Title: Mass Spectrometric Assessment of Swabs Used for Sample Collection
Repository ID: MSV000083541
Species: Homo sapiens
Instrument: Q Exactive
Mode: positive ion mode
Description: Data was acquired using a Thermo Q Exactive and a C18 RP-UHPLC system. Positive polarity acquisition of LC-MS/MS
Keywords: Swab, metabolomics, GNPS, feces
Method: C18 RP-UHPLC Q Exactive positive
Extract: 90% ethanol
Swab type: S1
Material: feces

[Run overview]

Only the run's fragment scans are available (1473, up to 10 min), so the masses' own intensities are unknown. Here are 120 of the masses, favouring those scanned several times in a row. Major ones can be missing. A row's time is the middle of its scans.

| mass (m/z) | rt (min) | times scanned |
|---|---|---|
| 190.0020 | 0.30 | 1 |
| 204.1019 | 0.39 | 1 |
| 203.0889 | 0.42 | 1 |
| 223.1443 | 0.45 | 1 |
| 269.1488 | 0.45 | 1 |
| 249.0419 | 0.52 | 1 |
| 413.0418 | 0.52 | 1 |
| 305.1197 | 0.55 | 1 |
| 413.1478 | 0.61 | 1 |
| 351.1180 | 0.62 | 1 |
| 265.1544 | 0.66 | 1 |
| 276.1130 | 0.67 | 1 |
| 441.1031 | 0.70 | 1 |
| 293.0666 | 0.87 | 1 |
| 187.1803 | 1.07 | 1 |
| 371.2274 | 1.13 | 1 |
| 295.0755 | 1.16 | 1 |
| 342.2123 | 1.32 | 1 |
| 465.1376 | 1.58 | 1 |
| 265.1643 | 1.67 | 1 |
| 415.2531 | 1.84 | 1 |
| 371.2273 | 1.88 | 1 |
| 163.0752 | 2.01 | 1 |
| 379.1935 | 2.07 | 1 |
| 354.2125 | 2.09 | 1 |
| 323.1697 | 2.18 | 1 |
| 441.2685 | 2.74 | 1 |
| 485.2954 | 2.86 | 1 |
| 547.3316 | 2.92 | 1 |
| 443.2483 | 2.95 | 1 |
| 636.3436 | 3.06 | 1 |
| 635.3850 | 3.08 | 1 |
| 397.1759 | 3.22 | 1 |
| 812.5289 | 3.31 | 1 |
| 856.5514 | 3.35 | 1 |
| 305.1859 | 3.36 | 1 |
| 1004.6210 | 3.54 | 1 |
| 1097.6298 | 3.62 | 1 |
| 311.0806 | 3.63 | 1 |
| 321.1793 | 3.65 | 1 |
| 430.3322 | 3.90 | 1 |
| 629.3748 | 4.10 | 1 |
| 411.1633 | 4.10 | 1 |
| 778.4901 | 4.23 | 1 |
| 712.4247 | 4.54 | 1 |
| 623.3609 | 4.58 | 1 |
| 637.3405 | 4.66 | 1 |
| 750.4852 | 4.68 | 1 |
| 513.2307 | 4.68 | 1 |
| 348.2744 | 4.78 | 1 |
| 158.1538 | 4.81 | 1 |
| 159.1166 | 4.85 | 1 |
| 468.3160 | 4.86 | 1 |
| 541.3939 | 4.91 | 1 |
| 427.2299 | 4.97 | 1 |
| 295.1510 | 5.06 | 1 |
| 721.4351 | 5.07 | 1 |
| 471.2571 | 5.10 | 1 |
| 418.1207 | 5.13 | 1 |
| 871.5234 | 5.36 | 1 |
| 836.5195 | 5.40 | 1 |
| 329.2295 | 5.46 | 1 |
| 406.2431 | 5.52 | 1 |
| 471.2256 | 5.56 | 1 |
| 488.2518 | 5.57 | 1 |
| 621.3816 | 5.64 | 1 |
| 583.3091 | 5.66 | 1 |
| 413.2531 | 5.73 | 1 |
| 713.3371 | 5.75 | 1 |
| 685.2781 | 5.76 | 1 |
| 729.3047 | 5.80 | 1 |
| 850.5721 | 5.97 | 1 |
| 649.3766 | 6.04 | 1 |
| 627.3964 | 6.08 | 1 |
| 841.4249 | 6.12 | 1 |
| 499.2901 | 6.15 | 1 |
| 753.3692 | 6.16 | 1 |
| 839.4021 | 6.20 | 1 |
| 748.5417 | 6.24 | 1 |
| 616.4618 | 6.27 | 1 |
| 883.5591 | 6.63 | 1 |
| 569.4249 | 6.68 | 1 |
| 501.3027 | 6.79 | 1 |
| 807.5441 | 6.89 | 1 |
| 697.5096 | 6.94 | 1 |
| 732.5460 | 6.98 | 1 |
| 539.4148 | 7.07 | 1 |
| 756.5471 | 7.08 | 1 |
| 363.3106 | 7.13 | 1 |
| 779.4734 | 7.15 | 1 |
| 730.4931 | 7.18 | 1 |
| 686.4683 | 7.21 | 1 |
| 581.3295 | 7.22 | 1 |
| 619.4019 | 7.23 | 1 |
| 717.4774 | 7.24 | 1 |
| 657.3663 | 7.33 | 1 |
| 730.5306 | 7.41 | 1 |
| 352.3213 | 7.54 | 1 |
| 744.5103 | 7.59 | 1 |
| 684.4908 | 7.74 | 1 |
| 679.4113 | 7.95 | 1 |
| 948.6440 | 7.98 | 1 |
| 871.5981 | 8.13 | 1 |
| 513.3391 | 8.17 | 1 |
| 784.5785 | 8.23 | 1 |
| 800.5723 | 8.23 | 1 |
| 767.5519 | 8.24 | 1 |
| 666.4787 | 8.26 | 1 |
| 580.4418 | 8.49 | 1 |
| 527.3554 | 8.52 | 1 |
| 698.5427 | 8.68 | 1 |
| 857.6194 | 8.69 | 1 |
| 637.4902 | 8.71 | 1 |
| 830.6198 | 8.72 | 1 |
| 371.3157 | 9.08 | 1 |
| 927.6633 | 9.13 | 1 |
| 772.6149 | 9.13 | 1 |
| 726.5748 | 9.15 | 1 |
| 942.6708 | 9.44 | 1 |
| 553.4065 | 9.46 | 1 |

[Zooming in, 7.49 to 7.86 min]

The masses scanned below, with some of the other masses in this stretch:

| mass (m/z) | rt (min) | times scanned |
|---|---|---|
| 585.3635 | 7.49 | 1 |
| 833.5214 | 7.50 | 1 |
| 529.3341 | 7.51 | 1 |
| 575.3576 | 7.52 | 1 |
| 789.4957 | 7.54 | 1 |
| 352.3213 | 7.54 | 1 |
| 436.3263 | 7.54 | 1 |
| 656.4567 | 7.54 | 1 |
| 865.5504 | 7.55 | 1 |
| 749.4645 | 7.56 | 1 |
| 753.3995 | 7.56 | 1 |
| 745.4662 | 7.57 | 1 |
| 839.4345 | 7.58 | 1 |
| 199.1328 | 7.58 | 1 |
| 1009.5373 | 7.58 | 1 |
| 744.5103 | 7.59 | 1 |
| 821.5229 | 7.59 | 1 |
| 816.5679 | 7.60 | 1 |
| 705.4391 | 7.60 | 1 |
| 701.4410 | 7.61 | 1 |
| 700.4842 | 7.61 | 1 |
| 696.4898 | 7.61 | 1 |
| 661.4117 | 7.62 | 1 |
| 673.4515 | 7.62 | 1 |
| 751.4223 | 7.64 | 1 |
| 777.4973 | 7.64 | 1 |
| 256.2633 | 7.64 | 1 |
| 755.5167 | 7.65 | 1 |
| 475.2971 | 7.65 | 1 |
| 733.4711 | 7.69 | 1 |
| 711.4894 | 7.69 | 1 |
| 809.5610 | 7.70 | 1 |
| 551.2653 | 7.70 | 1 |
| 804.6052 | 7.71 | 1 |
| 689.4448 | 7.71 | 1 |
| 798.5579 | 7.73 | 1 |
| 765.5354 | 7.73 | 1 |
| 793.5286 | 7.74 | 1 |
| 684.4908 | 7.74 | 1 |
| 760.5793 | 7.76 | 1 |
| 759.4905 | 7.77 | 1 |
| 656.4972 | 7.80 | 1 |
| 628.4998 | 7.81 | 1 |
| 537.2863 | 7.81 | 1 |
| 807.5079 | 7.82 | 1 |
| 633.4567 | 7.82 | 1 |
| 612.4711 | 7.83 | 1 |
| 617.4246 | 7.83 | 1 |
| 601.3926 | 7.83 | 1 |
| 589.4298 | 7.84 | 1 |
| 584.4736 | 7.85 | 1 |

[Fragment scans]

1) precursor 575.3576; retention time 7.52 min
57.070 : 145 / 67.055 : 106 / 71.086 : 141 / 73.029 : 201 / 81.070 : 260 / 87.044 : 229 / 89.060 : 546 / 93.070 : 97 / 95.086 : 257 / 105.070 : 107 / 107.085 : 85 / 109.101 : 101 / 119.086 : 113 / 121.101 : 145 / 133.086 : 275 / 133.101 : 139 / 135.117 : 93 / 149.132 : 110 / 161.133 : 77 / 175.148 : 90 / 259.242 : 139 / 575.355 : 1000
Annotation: Tentative composition C33H51O8+.

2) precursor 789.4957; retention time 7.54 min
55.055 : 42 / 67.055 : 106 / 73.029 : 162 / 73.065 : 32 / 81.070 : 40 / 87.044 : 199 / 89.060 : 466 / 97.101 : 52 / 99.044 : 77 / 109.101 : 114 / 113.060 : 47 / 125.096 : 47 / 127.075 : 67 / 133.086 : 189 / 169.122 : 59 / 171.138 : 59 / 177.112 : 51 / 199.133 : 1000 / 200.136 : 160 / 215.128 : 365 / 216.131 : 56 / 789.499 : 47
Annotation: C39H74NaO14+; most likely C39H74O14 as [M+Na]+. No structure assigned. This ion alone may not settle the call.

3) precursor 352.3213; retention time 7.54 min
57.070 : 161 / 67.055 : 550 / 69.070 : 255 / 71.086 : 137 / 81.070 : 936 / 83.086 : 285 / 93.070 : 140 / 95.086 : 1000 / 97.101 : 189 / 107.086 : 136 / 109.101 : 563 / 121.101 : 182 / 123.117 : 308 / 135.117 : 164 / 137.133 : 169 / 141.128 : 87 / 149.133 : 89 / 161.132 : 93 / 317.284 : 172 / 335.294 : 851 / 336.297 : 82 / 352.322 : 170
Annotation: Losses from the precursor: NH3 to 335.294, H2O + NH3 to 317.284. A weak lead: FA 22:3, C22H38O2, [M+NH4]+.

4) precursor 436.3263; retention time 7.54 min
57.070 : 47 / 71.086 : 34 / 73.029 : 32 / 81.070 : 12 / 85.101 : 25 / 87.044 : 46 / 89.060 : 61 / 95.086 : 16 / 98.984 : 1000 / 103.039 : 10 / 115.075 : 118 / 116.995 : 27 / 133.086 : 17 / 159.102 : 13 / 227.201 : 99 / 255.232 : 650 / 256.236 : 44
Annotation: Fragment formulas: 255.232 C16H31O2+, 227.201 C14H27O2+, 115.075 C6H11O2+, 89.060 C4H9O2+, 87.044 C4H7O2+, 57.070 C4H9+. C22H46NO7+; most likely C22H42O7 as [M+NH4]+. No structure assigned. Some main peaks are unassigned, so the spectrum may be mixed.

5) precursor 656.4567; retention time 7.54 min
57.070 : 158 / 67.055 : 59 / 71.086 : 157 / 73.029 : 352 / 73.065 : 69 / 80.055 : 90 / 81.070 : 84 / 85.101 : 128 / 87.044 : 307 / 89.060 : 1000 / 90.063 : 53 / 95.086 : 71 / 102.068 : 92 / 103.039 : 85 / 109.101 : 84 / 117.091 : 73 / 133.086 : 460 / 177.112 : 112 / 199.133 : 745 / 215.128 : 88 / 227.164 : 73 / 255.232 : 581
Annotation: Assigned ions: 255.232 C16H31O2+, 199.133 C11H19O3+, 89.060 C4H9O2+, 73.029 C3H5O2+. Tentative composition C32H66NO12+.

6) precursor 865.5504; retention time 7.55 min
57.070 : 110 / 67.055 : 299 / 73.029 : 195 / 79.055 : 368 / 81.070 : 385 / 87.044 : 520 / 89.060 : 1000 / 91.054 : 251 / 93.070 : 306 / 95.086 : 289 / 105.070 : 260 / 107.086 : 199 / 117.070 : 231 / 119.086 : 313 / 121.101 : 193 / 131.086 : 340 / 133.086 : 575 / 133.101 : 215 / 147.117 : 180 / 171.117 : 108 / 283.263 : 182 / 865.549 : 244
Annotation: C42H82NaO16+; most likely C42H82O16 as [M+Na]+. No structure assigned. This ion alone may not settle the call.

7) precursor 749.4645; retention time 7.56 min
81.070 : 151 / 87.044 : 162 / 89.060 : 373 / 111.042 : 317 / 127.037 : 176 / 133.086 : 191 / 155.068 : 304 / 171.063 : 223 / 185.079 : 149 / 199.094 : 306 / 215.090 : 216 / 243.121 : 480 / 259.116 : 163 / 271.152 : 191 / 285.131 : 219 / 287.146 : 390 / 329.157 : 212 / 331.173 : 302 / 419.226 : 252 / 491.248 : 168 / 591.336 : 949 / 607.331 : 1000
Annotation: Fragments: 607.331 C27H52NaO13+, 591.336 C27H52NaO12+, 287.146 C12H24NaO6+, 243.121 C10H20NaO5+. C36H70NaO14+; most likely C36H70O14 as [M+Na]+. No structure assigned.
Ranked candidates for C36H70O14 [M+Na]+:
- CCCCCCCCC1OOC(CCCCCCCC(=O)OCCOCCOCCOCCOCCOCCOCCOCCOCCO)O1 (in silico), p=0.14
- C=CCOCCOCCOCCOCCOCCOCCOCCOCCOCCOCCOCCOCCOC(=O)CCCCCCCC, p=0.04
- none of these, p=0.82

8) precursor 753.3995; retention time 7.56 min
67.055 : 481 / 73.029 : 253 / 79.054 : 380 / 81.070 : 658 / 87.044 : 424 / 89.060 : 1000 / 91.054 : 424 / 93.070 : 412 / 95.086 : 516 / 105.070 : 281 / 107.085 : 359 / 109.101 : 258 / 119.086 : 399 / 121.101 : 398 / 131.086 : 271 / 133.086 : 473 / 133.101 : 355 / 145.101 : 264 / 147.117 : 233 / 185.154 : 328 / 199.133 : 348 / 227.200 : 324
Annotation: Low-mass fragments fit 95.086 C7H11+, 89.060 C4H9O2+, 87.044 C4H7O2+, 81.070 C6H9+, 67.055 C5H7+.

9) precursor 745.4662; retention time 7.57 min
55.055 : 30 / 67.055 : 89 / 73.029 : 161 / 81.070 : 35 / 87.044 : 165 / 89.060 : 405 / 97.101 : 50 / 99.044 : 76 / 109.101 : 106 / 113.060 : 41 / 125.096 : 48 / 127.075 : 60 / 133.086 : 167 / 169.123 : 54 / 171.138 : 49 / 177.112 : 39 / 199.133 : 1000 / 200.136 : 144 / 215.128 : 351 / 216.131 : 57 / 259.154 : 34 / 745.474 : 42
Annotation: Low-mass fragments fit 109.101 C8H13+, 89.060 C4H9O2+, 87.044 C4H7O2+, 73.029 C3H5O2+, 67.055 C5H7+.

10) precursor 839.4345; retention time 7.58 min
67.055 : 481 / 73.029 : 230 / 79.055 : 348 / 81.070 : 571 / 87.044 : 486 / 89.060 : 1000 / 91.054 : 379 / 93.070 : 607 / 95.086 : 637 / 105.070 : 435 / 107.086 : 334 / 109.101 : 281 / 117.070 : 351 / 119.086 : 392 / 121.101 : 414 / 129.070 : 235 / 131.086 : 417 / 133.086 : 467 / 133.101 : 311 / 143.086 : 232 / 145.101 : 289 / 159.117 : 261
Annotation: Low-mass fragments fit 95.086 C7H11+, 93.070 C7H9+, 89.060 C4H9O2+, 87.044 C4H7O2+, 81.070 C6H9+.

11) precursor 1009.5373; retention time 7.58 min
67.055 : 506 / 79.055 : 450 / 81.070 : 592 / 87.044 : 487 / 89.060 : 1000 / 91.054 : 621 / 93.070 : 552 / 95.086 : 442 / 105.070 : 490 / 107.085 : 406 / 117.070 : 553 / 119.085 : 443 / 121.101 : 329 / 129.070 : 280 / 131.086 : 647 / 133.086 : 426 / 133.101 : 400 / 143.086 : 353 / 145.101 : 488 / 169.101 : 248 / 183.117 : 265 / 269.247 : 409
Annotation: Low-mass fragments fit 131.086 C10H11+, 117.070 C9H9+, 91.054 C7H7+, 89.060 C4H9O2+, 81.070 C6H9+.

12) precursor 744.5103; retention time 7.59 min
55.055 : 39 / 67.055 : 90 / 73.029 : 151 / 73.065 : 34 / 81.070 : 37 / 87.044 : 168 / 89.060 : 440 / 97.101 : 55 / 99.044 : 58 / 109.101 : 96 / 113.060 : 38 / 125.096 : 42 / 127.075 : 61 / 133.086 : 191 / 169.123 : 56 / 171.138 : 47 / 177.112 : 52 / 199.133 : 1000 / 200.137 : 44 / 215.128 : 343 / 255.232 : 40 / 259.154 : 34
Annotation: Comes out with scan 7, and together they fit one molecule, C36H70O14, as [M+Na]+ there and [M+NH4]+ here. So this ion is probably C36H74NO14+.

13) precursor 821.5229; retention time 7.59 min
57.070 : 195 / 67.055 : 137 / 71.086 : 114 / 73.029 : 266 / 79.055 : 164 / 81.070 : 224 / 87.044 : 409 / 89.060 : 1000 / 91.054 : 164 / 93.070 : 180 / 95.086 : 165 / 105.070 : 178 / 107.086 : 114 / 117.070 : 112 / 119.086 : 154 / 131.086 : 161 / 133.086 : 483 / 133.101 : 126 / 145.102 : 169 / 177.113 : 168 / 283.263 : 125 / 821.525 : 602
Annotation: [M+Na]+ of C40H78O15; a weak lead is CCCCCCCC(=O)OCCOCCOCCOCCOCCOCCOCCOCCOCCOCCOCCOCCOC(=O)CCCCCCC or something close to it. This ion alone may not settle the call.

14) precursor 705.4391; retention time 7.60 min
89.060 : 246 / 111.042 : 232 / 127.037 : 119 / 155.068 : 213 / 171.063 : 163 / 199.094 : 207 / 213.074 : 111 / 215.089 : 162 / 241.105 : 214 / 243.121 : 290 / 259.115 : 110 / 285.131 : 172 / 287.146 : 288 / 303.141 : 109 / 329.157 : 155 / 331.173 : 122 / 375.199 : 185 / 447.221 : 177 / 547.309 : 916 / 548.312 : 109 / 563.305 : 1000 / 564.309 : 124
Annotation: Fragment formulas: 563.305 C25H48NaO12+, 547.309 C25H48NaO11+. C34H66NaO13+; most likely C34H66O13 as [M+Na]+. No structure assigned.
Ranked candidates for C34H66O13 [M+Na]+:
- CCCCCCCCC1OOC(CCCCCCCC(=O)OCCOCCOCCOCCOCCOCCOCCOCCO)O1 (in silico), p=0.12
- C=CCOCCOCCOCCOCCOCCOCCOCCOCCOCCOCCOCCOC(=O)CCCCCCCC, p=0.05
- none of these, p=0.83

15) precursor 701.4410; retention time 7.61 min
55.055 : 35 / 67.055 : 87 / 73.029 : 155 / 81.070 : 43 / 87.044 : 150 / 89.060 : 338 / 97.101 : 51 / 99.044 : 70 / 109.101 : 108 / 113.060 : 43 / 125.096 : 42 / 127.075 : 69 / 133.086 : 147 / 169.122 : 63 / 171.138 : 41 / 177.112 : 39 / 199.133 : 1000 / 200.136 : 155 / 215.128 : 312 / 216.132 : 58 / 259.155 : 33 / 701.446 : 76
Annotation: C35H66NaO12+; most likely C35H66O12 as [M+Na]+. No structure assigned. This ion alone may not settle the call.

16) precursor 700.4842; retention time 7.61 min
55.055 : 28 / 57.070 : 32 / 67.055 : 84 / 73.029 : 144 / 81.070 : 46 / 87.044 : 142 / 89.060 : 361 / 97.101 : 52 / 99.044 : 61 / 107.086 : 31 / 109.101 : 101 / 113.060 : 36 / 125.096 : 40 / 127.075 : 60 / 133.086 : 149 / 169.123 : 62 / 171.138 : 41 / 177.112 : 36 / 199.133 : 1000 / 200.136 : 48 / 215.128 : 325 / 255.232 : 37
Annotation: Comes out with scan 14, and together they fit one molecule, C34H66O13, as [M+Na]+ there and [M+NH4]+ here. That would make the ion C34H70NO13+.

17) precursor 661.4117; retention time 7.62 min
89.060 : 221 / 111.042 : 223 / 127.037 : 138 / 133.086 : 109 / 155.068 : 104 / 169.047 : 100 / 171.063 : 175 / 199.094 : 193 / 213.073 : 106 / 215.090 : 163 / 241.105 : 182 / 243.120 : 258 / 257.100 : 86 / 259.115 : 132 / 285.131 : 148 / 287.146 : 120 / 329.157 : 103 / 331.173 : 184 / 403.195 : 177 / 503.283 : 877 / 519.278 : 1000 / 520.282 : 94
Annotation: Assigned product ions: 519.278 C23H44NaO11+, 503.283 C23H44NaO10+. Tentative composition C32H62NaO12+.
Ranked candidates for C32H62O12 [M+Na]+:
- CCCCCCCCC1OOC(CCCCCCCC(=O)OCCOCCOCCOCCOCCOCCOCCO)O1 (in silico), p=0.10
- none of these, p=0.90

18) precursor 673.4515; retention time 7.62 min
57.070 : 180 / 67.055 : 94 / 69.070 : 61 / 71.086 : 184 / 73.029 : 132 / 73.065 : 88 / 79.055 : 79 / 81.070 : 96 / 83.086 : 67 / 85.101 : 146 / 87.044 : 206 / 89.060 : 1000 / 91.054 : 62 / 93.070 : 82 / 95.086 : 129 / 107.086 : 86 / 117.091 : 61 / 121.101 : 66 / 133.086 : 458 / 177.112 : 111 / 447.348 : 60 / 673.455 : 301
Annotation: Tentative composition C34H66NaO11+. This ion alone may not settle the call.

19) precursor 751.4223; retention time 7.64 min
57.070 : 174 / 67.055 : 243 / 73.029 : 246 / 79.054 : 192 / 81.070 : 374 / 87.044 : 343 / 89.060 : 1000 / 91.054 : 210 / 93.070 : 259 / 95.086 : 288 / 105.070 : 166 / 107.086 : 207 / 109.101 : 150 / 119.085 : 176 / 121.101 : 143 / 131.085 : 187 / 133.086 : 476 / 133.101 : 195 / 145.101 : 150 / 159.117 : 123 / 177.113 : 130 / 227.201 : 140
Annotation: Low-mass fragments fit 95.086 C7H11+, 93.070 C7H9+, 89.060 C4H9O2+, 87.044 C4H7O2+, 81.070 C6H9+. Tentative formulas, best first: C33H68O16P+, score 0.14; C35H63N2O15+, score 0.13; C38H64NaO13+, score 0.10. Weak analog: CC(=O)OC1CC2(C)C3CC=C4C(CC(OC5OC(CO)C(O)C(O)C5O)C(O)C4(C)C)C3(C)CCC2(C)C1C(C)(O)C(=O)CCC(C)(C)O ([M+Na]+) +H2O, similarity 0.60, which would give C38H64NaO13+.

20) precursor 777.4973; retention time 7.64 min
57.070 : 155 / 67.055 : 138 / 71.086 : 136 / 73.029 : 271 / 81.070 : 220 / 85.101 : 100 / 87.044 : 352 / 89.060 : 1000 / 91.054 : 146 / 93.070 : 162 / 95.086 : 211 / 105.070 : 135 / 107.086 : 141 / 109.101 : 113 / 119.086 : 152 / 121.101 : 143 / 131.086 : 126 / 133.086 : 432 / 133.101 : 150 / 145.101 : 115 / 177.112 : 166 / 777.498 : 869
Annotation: [M+Na]+ of C38H74O14; a weak lead is CCCCCCCC(=O)OCCOCCOCCOCCOCCOCCOCCOCCOCCOCCOCCOC(=O)CCCCCCC or something close to it. This ion alone may not settle the call.

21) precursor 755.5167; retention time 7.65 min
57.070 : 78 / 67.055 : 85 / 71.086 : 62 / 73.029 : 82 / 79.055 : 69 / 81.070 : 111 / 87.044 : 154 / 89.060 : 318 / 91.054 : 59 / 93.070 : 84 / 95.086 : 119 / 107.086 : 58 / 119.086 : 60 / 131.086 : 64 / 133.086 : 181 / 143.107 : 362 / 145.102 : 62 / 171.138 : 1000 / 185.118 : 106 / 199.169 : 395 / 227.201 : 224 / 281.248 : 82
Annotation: Appears at about the same time as scan 20, and together they fit one molecule, C38H74O14, as [M+Na]+ there and [M+H]+ here. So this ion is probably C38H75O14+.

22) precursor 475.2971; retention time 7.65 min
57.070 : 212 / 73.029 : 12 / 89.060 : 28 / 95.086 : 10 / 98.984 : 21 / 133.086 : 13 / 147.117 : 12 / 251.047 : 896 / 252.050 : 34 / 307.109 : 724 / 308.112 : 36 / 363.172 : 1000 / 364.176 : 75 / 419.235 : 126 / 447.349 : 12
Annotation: Losses from the precursor: C4H8 to 419.235. Assigned product ions: 363.172 C20H28O4P+, 251.047 C12H12O4P+. C28H44O4P+; most likely C28H43O4P as [M+H]+. No structure assigned. Likely class: Organic phosphoric acids and derivatives.

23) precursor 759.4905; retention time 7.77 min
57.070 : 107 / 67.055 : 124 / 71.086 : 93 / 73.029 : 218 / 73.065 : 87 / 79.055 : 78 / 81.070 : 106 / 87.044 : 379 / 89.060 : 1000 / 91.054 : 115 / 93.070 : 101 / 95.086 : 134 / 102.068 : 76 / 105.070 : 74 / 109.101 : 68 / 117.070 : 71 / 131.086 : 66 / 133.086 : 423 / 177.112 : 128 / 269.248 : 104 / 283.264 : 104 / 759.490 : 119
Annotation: Low-mass fragments fit 95.086 C7H11+, 89.060 C4H9O2+, 87.044 C4H7O2+, 73.029 C3H5O2+, 67.055 C5H7+. Tentative formulas, best first: C40H71O13+, score 0.12.

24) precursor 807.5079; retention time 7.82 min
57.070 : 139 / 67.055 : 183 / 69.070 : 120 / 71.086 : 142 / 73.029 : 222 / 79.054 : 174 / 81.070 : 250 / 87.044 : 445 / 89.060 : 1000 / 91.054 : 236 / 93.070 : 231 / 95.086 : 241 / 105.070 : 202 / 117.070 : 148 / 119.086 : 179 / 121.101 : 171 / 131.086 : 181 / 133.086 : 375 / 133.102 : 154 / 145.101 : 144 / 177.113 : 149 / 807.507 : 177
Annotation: Low-mass fragments fit 95.086 C7H11+, 91.054 C7H7+, 89.060 C4H9O2+, 87.044 C4H7O2+, 81.070 C6H9+.

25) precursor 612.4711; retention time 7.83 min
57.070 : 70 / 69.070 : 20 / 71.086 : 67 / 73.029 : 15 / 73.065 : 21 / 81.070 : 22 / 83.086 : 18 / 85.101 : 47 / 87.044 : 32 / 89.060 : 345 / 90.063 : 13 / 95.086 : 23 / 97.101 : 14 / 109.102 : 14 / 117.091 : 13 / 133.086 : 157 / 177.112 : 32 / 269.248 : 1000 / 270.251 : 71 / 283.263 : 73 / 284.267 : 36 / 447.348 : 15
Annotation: Low-mass fragments fit 89.060 C4H9O2+, 71.086 C5H11+, 57.070 C4H9+.

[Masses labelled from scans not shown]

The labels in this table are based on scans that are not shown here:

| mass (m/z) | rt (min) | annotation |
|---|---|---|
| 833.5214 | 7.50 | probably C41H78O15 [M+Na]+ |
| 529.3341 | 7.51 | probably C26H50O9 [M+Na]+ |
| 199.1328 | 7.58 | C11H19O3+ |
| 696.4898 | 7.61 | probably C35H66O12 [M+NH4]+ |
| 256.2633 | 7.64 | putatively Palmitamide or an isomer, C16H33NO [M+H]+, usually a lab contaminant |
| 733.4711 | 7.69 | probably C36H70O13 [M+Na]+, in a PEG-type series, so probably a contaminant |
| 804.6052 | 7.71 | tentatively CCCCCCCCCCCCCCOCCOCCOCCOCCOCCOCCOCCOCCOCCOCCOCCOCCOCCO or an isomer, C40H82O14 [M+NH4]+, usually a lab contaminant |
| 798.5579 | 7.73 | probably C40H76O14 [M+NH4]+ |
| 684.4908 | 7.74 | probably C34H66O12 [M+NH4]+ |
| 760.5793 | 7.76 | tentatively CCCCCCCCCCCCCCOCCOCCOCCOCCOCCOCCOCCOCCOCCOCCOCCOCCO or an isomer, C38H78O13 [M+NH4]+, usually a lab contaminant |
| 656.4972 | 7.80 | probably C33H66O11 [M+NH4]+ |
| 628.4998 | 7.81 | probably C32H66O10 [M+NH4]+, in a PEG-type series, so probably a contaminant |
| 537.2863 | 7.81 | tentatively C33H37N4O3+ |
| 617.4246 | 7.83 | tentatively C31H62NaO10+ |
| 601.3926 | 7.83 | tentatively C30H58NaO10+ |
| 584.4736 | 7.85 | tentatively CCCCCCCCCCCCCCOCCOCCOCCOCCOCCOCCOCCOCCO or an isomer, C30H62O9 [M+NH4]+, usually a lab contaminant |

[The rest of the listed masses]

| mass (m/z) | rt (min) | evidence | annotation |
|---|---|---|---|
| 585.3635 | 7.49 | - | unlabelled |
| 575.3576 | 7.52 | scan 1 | tentatively C33H51O8+ |
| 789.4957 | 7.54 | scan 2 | probably C39H74O14 [M+Na]+ |
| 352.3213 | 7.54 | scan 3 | tentatively FA 22:3, C22H38O2 [M+NH4]+ |
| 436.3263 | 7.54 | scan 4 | probably C22H42O7 [M+NH4]+ (the spectrum may be mixed) |
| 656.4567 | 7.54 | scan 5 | tentatively C32H66NO12+ |
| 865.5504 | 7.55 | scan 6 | probably C42H82O16 [M+Na]+, in a PEG-type series, so probably a contaminant |
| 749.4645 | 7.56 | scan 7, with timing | probably [M+Na]+ of the molecule that gives 744.5103 (C36H70O14) |
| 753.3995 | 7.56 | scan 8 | unlabelled |
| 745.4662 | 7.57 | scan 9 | unlabelled |
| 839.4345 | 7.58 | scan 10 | unlabelled |
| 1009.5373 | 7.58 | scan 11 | unlabelled |
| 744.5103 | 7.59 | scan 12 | probably C36H70O14 [M+NH4]+ |
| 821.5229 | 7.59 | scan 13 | tentatively CCCCCCCC(=O)OCCOCCOCCOCCOCCOCCOCCOCCOCCOCCOCCOCCOC(=O)CCCCCCC or an isomer, C40H78O15 [M+Na]+, usually a lab contaminant |
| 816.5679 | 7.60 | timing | probably [M+NH4]+ of the molecule that gives 821.5229 (C40H78O15), usually a lab contaminant |
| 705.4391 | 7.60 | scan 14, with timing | probably [M+Na]+ of the molecule that gives 700.4842 (C34H66O13) |
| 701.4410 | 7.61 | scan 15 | probably C35H66O12 [M+Na]+ |
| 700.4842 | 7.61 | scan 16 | probably C34H66O13 [M+NH4]+ |
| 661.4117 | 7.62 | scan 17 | tentatively C32H62NaO12+, in a PEG-type series, so probably a contaminant |
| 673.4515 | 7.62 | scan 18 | tentatively C34H66NaO11+ |
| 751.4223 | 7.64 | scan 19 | unlabelled |
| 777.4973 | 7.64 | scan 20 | tentatively CCCCCCCC(=O)OCCOCCOCCOCCOCCOCCOCCOCCOCCOCCOCCOC(=O)CCCCCCC or an isomer, C38H74O14 [M+Na]+, usually a lab contaminant |
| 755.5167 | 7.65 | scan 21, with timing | probably [M+H]+ of the molecule that gives 777.4973 (C38H74O14), usually a lab contaminant |
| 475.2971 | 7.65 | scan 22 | probably C28H43O4P [M+H]+ |
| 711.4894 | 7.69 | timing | probably [M+H]+ of the molecule that gives 733.4711 (C36H70O13), in a PEG-type series, so probably a contaminant |
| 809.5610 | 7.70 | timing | probably [M+Na]+ of the molecule that gives 804.6052 (C40H82O14), usually a lab contaminant |
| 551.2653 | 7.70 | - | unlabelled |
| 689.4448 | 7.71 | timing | probably [M+Na]+ of the molecule that gives 684.4908 (C34H66O12) |
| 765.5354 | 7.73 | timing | probably [M+Na]+ of the molecule that gives 760.5793 (C38H78O13), usually a lab contaminant |
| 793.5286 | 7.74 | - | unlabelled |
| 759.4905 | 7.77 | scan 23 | unlabelled |
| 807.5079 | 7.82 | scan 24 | unlabelled |
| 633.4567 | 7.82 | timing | probably [M+Na]+ of the molecule that gives 628.4998 (C32H66O10), in a PEG-type series, so probably a contaminant |
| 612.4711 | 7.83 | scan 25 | unlabelled |
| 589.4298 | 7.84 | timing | probably [M+Na]+ of the molecule that gives 584.4736 (tentatively CCCCCCCCCCCCCCOCCOCCOCCOCCOCCOCCOCCOCCO or an isomer), usually a lab contaminant |

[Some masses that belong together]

- At 7.59 min, 2 masses probably come from one molecule, C36H70O14: 744.5103 [M+NH4]+ and 749.4645 [M+Na]+.
- At 7.59 min, 2 masses probably come from one molecule, tentatively CCCCCCCC(=O)OCCOCCOCCOCCOCCOCCOCCOCCOCCOCCOCCOCCOC(=O)CCCCCCC or an isomer (C40H78O15), usually a lab contaminant: 821.5229 [M+Na]+ and 816.5679 [M+NH4]+.
- At 7.61 min, 2 masses probably come from one molecule, C34H66O13: 700.4842 [M+NH4]+ and 705.4391 [M+Na]+.
- At 7.64 min, 2 masses probably come from one molecule, tentatively CCCCCCCC(=O)OCCOCCOCCOCCOCCOCCOCCOCCOCCOCCOCCOC(=O)CCCCCCC or an isomer (C38H74O14), usually a lab contaminant: 777.4973 [M+Na]+ and 755.5167 [M+H]+.
- At 7.69 min, 2 masses probably come from one molecule, C36H70O13, in a PEG-type series, so probably a contaminant: 733.4711 [M+Na]+ and 711.4894 [M+H]+.
- At 7.71 min, 2 masses probably come from one molecule, tentatively CCCCCCCCCCCCCCOCCOCCOCCOCCOCCOCCOCCOCCOCCOCCOCCOCCOCCO or an isomer (C40H82O14), usually a lab contaminant: 804.6052 [M+NH4]+ and 809.5610 [M+Na]+.
- At 7.74 min, 2 masses probably come from one molecule, C34H66O12: 684.4908 [M+NH4]+ and 689.4448 [M+Na]+.
- At 7.76 min, 2 masses probably come from one molecule, tentatively CCCCCCCCCCCCCCOCCOCCOCCOCCOCCOCCOCCOCCOCCOCCOCCOCCO or an isomer (C38H78O13), usually a lab contaminant: 760.5793 [M+NH4]+ and 765.5354 [M+Na]+.
- At 7.81 min, 2 masses probably come from one molecule, C32H66O10, in a PEG-type series, so probably a contaminant: 628.4998 [M+NH4]+ and 633.4567 [M+Na]+.
- At 7.85 min, 2 masses probably come from one molecule, tentatively CCCCCCCCCCCCCCOCCOCCOCCOCCOCCOCCOCCOCCO or an isomer (C30H62O9), usually a lab contaminant: 584.4736 [M+NH4]+ and 589.4298 [M+Na]+.